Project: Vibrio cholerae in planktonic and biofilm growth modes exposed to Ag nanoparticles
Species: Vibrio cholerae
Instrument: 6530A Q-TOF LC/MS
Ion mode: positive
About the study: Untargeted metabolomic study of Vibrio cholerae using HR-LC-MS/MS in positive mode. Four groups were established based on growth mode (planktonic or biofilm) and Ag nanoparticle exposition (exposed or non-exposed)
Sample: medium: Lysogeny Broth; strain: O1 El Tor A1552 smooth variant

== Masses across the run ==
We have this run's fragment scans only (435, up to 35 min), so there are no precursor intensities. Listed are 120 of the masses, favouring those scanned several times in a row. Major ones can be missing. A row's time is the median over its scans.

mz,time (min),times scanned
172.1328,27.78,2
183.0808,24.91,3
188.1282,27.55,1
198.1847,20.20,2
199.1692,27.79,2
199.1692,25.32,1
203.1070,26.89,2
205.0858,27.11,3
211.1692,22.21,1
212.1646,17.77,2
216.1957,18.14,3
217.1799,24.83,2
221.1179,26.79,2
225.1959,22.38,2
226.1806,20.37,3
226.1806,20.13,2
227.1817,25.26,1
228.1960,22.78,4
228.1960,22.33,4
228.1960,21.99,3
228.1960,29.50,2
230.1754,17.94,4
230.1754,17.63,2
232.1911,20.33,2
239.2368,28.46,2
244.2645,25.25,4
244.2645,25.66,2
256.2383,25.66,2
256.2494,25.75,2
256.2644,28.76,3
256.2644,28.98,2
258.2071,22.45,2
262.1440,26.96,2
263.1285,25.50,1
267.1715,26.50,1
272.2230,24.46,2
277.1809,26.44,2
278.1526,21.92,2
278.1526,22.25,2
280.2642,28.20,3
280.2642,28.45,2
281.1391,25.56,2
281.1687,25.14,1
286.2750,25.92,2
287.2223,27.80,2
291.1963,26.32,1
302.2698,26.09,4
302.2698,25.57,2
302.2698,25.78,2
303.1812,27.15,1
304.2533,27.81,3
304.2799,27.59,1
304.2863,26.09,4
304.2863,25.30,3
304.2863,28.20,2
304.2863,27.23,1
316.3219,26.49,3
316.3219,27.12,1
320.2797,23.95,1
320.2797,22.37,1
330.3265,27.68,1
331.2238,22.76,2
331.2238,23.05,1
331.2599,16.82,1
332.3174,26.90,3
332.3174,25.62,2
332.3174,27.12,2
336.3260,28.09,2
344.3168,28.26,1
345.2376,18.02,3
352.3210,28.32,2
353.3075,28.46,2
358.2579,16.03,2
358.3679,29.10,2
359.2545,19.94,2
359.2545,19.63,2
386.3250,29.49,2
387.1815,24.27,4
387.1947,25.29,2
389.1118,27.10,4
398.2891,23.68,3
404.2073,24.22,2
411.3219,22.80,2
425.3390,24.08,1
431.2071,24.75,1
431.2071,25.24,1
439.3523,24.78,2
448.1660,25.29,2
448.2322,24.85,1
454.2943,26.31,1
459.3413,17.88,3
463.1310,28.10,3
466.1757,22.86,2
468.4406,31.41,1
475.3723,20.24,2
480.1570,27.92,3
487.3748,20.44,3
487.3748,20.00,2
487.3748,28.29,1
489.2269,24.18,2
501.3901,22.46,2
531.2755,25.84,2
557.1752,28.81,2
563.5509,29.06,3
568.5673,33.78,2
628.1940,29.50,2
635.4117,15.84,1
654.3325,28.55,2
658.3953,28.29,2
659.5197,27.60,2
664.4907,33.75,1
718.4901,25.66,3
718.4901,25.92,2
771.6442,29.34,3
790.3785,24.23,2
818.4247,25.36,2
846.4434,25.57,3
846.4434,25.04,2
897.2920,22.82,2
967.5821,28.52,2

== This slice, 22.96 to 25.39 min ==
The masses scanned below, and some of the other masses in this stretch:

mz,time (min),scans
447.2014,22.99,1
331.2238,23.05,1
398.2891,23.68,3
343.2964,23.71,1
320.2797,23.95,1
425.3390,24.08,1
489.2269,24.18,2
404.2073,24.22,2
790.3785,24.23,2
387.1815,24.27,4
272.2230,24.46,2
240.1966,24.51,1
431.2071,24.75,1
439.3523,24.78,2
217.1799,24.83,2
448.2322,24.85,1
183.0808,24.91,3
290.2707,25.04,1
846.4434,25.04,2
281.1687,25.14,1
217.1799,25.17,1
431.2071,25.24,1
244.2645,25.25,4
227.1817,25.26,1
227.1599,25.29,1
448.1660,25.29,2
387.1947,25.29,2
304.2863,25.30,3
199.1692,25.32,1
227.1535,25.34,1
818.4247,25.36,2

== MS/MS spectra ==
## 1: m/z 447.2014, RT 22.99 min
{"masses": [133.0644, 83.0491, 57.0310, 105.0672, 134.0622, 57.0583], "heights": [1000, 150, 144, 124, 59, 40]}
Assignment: Best ion formula, uncertain: C24H31O8+. A better scan would help confirm this. Confidence 0.75.

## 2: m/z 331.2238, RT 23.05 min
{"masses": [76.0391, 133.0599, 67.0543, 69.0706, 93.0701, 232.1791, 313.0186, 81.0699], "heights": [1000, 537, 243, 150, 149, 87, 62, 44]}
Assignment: Ion C16H31N2O5+, likely [M+H]+ of C16H30N2O5; structure open. Confidence 0.92. Likely class: Carboxylic acids and derivatives.
Chance of each structure for C16H30N2O5 [M+H]+: CCCCCCCCCC(O)CC(=O)NCC(=O)NCC(=O)O (in silico) 0.20 | other 0.80

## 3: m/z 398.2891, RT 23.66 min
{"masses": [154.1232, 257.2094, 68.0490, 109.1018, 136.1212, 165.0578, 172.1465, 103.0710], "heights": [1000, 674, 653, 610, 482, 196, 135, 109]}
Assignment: Best ion formula, uncertain: C22H40NO5+. A better scan would help confirm this. Confidence 0.76.

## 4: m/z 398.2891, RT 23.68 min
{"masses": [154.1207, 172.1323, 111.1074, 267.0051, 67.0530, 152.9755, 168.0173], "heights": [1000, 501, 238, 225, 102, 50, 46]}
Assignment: Ion formula C22H40NO5+; adduct and structure open. A better scan would help confirm this. Some main peaks are unassigned, so the spectrum may be mixed.

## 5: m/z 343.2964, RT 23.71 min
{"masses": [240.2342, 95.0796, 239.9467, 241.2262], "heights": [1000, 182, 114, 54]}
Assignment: Ion formula C19H39N2O3+; adduct and structure open.

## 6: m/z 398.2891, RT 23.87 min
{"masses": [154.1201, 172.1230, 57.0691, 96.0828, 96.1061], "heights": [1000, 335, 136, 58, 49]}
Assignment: Best ion formula, uncertain: C22H40NO5+. A better scan would help confirm this. Some main peaks are unassigned, so the spectrum may be mixed.

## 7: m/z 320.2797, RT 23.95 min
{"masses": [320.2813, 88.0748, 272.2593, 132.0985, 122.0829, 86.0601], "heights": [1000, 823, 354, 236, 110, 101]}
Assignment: Ranked ion formulas (unconfirmed): C17H38NO4+ 0.64. By mass alone: 88.0748 C4H10NO+, 86.0601 C4H8NO+.

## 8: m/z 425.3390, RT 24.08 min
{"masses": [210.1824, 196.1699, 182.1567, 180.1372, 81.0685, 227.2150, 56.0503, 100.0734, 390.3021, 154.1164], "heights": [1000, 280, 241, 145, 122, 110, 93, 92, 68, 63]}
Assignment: Best ion formula, uncertain: C24H45N2O4+. A better scan would help confirm this. Some main peaks are unassigned, so the spectrum may be mixed.

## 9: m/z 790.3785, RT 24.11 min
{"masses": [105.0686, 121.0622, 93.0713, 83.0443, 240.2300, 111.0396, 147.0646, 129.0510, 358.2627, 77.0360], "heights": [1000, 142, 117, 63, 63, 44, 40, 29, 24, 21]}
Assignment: Best ion formula, uncertain: C44H56NO12+. Another ion of the same compound would help confirm this. Confidence 0.79.

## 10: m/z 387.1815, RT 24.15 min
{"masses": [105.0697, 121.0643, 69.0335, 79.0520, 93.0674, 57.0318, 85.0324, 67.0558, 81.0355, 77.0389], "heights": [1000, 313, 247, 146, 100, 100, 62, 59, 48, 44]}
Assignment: Ion C22H27O6+, likely [M+H]+ of C22H26O6; structure open. Confidence 0.70.
Chance of each structure for C22H26O6 [M+H]+: Cc1ccc(C2OC3COC(c4ccc(C)cc4)OC3C(C(O)CO)O2)cc1 0.34 | Cc1ccccc1C1(C)OC2COC(c3ccccc3)OC2C(C(O)CO)O1 0.11 | Cc1ccc(C2OCC(C(O)C(O)C3COC(c4ccc(C)cc4)O3)O2)cc1 0.06 | CC1(c2ccccc2)OC2COC(C)(c3ccccc3)OC2C(C(O)CO)O1 0.05 | Cc1ccc(C2OCC(C3OC(c4ccc(C)cc4)OC3C(O)CO)O2)cc1 0.04 | other 0.40

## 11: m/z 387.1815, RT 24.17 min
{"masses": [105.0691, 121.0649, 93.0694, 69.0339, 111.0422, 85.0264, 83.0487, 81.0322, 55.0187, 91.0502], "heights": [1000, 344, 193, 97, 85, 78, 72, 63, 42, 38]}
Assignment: Ion C22H27O6+, likely [M+H]+ of C22H26O6; structure open. Confidence 0.71.
Chance of each structure for C22H26O6 [M+H]+: Cc1ccc(C2OC3COC(c4ccc(C)cc4)OC3C(C(O)CO)O2)cc1 0.34 | Cc1ccccc1C1(C)OC2COC(c3ccccc3)OC2C(C(O)CO)O1 0.11 | Cc1ccc(C2OCC(C(O)C(O)C3COC(c4ccc(C)cc4)O3)O2)cc1 0.06 | CC1(c2ccccc2)OC2COC(C)(c3ccccc3)OC2C(C(O)CO)O1 0.05 | Cc1ccc(C2OCC(C3OC(c4ccc(C)cc4)OC3C(O)CO)O2)cc1 0.04 | other 0.40

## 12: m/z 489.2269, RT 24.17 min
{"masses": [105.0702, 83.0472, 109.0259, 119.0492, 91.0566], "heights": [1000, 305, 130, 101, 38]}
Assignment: Ranked ion formulas (unconfirmed): C28H34NaO6+ 0.09. By mass alone: 105.0702 C8H9+.

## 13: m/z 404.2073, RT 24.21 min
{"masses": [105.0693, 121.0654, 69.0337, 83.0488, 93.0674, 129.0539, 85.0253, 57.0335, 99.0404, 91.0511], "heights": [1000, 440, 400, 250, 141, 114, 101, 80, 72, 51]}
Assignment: Elutes with scan 10, and the two masses fit one molecule, C22H26O6, as [M+H]+ there and [M+NH4]+ here. That would make the ion C22H30NO6+.
Chance of each structure for C22H26O6 [M+NH4]+: Cc1ccc(C2OC3COC(c4ccc(C)cc4)OC3C(C(O)CO)O2)cc1 0.47 | Cc1ccc(C2OCC(C(O)C(O)C3COC(c4ccc(C)cc4)O3)O2)cc1 0.09 | Cc1ccccc1C1OC2COC(c3ccccc3C)OC2C(C(O)CO)O1 0.04 | Cc1ccc(C2OCC(C3OC(c4ccc(C)cc4)OC3C(O)CO)O2)cc1 0.03 | other 0.37

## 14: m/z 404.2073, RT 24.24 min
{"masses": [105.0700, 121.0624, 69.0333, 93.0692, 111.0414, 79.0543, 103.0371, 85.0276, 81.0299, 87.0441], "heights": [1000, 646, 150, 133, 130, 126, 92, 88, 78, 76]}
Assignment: Appears at about the same time as scan 10, and the two masses fit one molecule, C22H26O6, as [M+H]+ there and [M+NH4]+ here. So this ion is probably C22H30NO6+.

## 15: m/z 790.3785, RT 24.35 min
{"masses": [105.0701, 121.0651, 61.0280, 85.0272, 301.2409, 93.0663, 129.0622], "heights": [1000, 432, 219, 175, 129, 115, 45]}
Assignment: This mass peaks at the same time as that of scan 10, and the two masses fit one molecule, C22H26O6, as [M+H]+ there and [2M+NH4]+ here. The ion is then C44H56NO12+.

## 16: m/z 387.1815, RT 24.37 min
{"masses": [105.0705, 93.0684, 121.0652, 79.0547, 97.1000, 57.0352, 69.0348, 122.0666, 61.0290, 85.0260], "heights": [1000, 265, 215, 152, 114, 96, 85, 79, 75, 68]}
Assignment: Best ion formula, uncertain: C22H27O6+. Confidence 0.73.
Chance of each structure for C22H26O6 [M+H]+: Cc1ccc(C2OC3COC(c4ccc(C)cc4)OC3C(C(O)CO)O2)cc1 0.34 | Cc1ccccc1C1(C)OC2COC(c3ccccc3)OC2C(C(O)CO)O1 0.11 | Cc1ccc(C2OCC(C(O)C(O)C3COC(c4ccc(C)cc4)O3)O2)cc1 0.06 | CC1(c2ccccc2)OC2COC(C)(c3ccccc3)OC2C(C(O)CO)O1 0.05 | Cc1ccc(C2OCC(C3OC(c4ccc(C)cc4)OC3C(O)CO)O2)cc1 0.04 | other 0.40

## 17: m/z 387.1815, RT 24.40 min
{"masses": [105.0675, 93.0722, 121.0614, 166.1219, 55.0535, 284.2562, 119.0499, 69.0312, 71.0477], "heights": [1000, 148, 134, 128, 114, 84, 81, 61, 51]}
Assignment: Ion formula C22H27O6+; adduct and structure open. A better scan would help confirm this. Some main peaks are unassigned, so the spectrum may be mixed.

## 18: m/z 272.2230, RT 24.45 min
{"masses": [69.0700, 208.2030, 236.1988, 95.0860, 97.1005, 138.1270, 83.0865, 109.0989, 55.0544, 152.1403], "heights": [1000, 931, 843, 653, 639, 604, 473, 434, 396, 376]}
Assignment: Ion formula C15H30NO3+; adduct and structure open. A better scan would help confirm this. Confidence 0.97.

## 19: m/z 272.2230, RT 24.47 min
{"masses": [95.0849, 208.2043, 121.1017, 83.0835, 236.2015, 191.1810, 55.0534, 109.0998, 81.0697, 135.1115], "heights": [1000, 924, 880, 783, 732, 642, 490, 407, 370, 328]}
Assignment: Ion C15H30NO3+, likely [M+H]+ of C15H29NO3; structure open. Confidence 0.97.
Chance of each structure for C15H29NO3 [M+H]+: 15-amino-15-oxopentadecanoic acid, NC(=O)CCCCCCCCCCCCCC(=O)O (in silico) 0.13 | other 0.87

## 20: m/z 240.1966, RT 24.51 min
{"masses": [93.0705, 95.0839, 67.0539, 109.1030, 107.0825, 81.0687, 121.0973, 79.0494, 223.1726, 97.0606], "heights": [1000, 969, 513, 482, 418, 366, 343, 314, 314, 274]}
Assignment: Ion formula C14H26NO2+; adduct and structure open. A better scan would help confirm this. Confidence 0.98.

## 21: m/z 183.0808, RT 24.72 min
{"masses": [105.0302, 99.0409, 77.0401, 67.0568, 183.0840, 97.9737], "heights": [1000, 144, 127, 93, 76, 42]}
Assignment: Best ion formula, uncertain: C13H11O+. Some main peaks are unassigned, so the spectrum may be mixed.

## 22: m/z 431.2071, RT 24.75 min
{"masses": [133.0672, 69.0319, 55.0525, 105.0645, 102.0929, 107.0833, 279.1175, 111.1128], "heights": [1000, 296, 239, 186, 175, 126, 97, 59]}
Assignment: Best ion formula, uncertain: C24H31O7+. A better scan would help confirm this. Some main peaks are unassigned, so the spectrum may be mixed.

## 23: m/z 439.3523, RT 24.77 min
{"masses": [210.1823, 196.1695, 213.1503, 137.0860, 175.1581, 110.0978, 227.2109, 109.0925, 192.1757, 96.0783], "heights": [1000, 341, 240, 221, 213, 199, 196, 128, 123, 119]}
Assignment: Best ion formula, uncertain: C25H47N2O4+. A better scan would help confirm this.

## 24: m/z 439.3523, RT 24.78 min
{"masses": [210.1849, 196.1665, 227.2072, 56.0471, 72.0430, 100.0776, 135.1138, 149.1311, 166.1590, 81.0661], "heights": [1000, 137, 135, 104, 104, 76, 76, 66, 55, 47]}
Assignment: Best ion formula, uncertain: C25H47N2O4+. A better scan would help confirm this. Confidence 0.86.

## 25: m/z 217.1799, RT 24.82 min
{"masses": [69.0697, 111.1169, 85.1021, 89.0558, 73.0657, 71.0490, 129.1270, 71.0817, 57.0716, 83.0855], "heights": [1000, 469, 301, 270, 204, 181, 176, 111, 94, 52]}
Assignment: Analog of 2-[2-(Hexyloxy)ethoxy]ethanol (CCCCCCOCCOCCO); mass difference +26.0157, +C2H2. Ion C12H25O3+, neutral C12H24O3. The link is tentative.

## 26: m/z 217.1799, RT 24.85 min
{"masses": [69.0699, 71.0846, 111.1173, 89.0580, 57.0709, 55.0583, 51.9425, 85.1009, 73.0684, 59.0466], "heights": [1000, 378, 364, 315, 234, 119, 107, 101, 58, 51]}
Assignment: Ion C12H25O3+, likely [M+H]+ of C12H24O3; structure open. Confidence 0.93.
Chance of each structure for C12H24O3 [M+H]+: CC(C)C(=O)OCC(C)(C)C(O)C(C)C 0.28 | (1-hydroxy-2,2,4-trimethylpentan-3-yl) 2-methylpropanoate, CC(C)C(=O)OC(C(C)C)C(C)(C)CO 0.07 | 3-hydroxy-2,4,4-trimethylpentyl 2-methylpropanoate, CC(C)C(=O)OCC(C)C(O)C(C)(C)C 0.03 | CC(C)C(=O)OC(C(C)CO)C(C)(C)C 0.03 | other 0.59

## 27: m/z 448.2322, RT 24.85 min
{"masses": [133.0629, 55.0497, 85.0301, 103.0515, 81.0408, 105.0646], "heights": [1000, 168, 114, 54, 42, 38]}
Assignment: Best ion formula, uncertain: C24H34NO7+. A better scan would help confirm this. Some main peaks are unassigned, so the spectrum may be mixed.

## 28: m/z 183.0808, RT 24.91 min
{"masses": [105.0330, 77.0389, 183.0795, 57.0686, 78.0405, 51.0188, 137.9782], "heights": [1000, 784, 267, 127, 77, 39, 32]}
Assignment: [M+H]+ of C13H10O, probably Benzophenone, O=C(c1ccccc1)c1ccccc1. Confidence 0.84. Likely class: Benzene and substituted derivatives.
Chance of each structure for C13H10O [M+H]+: Benzophenone, O=C(c1ccccc1)c1ccccc1 0.84 | other 0.16

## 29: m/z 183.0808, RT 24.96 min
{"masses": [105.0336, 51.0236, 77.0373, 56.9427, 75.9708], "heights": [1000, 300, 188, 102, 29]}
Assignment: Ion C13H11O+, likely [M+H]+ of C13H10O; structure open. Confidence 0.94. Likely class: Benzene and substituted derivatives.
Chance of each structure for C13H10O [M+H]+: Benzophenone, O=C(c1ccccc1)c1ccccc1 0.48 | other 0.52

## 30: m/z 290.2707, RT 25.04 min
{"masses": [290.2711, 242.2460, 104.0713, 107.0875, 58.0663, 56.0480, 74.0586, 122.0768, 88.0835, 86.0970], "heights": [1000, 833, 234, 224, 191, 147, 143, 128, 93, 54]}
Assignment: Ranked ion formulas (unconfirmed): C16H36NO3+ 0.46. By mass alone: 104.0713 C4H10NO2+, 86.0970 C5H12N+, 74.0586 C3H8NO+, 56.0480 C3H6N+.

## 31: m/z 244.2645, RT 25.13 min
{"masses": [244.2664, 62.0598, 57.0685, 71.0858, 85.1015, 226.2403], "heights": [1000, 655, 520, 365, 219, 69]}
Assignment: Ranked ion formulas (unconfirmed): C15H34NO+ 0.70. By mass alone: 85.1015 C6H13+, 71.0858 C5H11+, 62.0598 C2H8NO+.

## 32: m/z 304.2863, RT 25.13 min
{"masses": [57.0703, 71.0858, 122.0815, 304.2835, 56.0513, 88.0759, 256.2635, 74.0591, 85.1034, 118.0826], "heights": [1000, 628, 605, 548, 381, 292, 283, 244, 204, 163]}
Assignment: Ion C17H38NO3+, likely [M+H]+ of C17H37NO3; structure open. Confidence 0.82. Likely class: Organonitrogen compounds.
Chance of each structure for C17H37NO3 [M+H]+: N,N-bis(2-hydroxyethyl)tridecan-1-amine oxide, CCCCCCCCCCCCC[N+]([O-])(CCO)CCO 0.49 | other 0.51

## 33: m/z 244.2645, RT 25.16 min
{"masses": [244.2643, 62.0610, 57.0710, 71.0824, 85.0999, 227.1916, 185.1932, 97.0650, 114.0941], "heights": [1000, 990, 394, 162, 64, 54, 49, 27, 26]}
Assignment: Ion C15H34NO+, likely [M+H]+ of C15H33NO; structure open. Confidence 0.98.
Chance of each structure for C15H33NO [M+H]+: 2-(tridecan-2-ylamino)ethanol, CCCCCCCCCCCC(C)NCCO 0.16 | other 0.84

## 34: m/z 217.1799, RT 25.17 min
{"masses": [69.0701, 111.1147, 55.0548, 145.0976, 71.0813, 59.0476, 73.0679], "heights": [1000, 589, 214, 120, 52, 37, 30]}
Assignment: Ion C12H25O3+, likely [M+H]+ of C12H24O3; structure open. Confidence 0.90.

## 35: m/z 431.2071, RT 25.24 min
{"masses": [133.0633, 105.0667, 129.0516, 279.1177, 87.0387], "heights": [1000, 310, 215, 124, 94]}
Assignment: Ion formula C24H31O7+; adduct and structure open. Confidence 0.90.

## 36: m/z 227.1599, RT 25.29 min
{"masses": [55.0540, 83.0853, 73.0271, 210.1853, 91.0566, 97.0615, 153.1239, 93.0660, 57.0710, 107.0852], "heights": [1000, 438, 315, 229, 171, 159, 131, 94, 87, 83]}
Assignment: By mass alone: 57.0710 C4H9+.

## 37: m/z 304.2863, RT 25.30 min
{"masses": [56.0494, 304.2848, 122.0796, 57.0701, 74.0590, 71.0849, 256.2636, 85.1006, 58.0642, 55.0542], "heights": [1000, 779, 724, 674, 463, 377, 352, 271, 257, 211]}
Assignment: Ion C17H38NO3+, likely [M+H]+ of C17H37NO3; structure open. Confidence 0.82. Likely class: Organonitrogen compounds.
Chance of each structure for C17H37NO3 [M+H]+: N,N-bis(2-hydroxyethyl)tridecan-1-amine oxide, CCCCCCCCCCCCC[N+]([O-])(CCO)CCO 0.49 | other 0.51

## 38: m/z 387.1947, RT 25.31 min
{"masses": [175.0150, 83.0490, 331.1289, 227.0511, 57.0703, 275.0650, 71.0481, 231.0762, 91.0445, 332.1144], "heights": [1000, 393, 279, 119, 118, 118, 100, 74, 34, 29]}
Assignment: Best ion formula, uncertain: C21H27N2O5+.

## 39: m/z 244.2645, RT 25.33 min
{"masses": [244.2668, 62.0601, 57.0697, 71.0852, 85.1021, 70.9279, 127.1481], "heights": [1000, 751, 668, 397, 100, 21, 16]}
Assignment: Ranked ion formulas (unconfirmed): C15H34NO+ 0.90. By mass alone: 85.1021 C6H13+, 71.0852 C5H11+, 62.0601 C2H8NO+, 57.0697 C4H9+.

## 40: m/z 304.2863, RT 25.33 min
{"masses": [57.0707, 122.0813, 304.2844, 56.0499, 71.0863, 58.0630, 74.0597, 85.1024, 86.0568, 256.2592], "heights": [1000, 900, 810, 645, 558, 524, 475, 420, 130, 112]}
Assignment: [M+H]+ of C17H37NO3; a weak lead is N,N-bis(2-hydroxyethyl)tridecan-1-amine oxide, CCCCCCCCCCCCC[N+]([O-])(CCO)CCO or something close to it. Confidence 0.50.

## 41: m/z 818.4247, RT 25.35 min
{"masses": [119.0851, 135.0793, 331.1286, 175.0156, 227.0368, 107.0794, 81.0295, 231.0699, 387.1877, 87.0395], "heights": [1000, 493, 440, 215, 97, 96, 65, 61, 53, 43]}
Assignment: Best ion formula, uncertain: C46H56N7O7+. A better scan would help confirm this. Confidence 0.69.

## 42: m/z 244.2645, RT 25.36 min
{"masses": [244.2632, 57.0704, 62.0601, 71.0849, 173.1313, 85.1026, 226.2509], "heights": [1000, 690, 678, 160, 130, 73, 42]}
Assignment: Ion C15H34NO+, likely [M+H]+ of C15H33NO; structure open. Confidence 0.98.
Chance of each structure for C15H33NO [M+H]+: 2-(tridecan-2-ylamino)ethanol, CCCCCCCCCCCC(C)NCCO 0.16 | other 0.84

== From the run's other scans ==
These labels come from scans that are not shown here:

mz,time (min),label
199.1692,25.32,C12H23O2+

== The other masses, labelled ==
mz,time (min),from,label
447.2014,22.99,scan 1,tentatively C24H31O8+
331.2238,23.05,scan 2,probably C16H30N2O5 [M+H]+
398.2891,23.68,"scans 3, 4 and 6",tentatively C22H40NO5+
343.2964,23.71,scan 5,probably C19H39N2O3+
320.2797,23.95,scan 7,no label
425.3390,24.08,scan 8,tentatively C24H45N2O4+ (the spectrum may be mixed)
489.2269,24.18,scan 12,no label
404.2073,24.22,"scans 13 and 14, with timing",probably [M+NH4]+ of the molecule that gives 387.1815 (C22H26O6)
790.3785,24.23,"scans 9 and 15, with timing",probably [2M+NH4]+ of the molecule that gives 387.1815 (C22H26O6)
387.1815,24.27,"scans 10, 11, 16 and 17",probably C22H26O6 [M+H]+
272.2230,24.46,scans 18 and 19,probably C15H29NO3 [M+H]+
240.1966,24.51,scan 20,probably C14H26NO2+
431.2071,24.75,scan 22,tentatively C24H31O7+ (the spectrum may be mixed)
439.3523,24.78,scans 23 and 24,tentatively C25H47N2O4+
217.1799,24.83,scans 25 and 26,probably C12H24O3 [M+H]+
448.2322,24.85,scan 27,tentatively C24H34NO7+ (the spectrum may be mixed)
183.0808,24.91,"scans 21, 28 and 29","likely Benzophenone, C13H10O [M+H]+, usually a lab contaminant"
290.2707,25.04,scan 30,no label
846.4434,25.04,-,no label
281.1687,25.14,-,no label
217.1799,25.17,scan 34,probably C12H24O3 [M+H]+
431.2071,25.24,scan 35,C24H31O7+
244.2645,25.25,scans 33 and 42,probably C15H33NO [M+H]+
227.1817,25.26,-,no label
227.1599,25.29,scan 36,no label
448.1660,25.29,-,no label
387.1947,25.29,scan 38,tentatively C21H27N2O5+
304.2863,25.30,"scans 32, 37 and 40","tentatively N,N-bis(2-hydroxyethyl)tridecan-1-amine oxide or an isomer, C17H37NO3 [M+H]+, usually a lab contaminant"
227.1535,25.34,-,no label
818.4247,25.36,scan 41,tentatively C46H56N7O7+

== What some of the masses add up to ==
- At 24.27 min, 3 masses probably come from one molecule, C22H26O6: 387.1815 [M+H]+, 404.2073 [M+NH4]+ and 790.3785 [2M+NH4]+.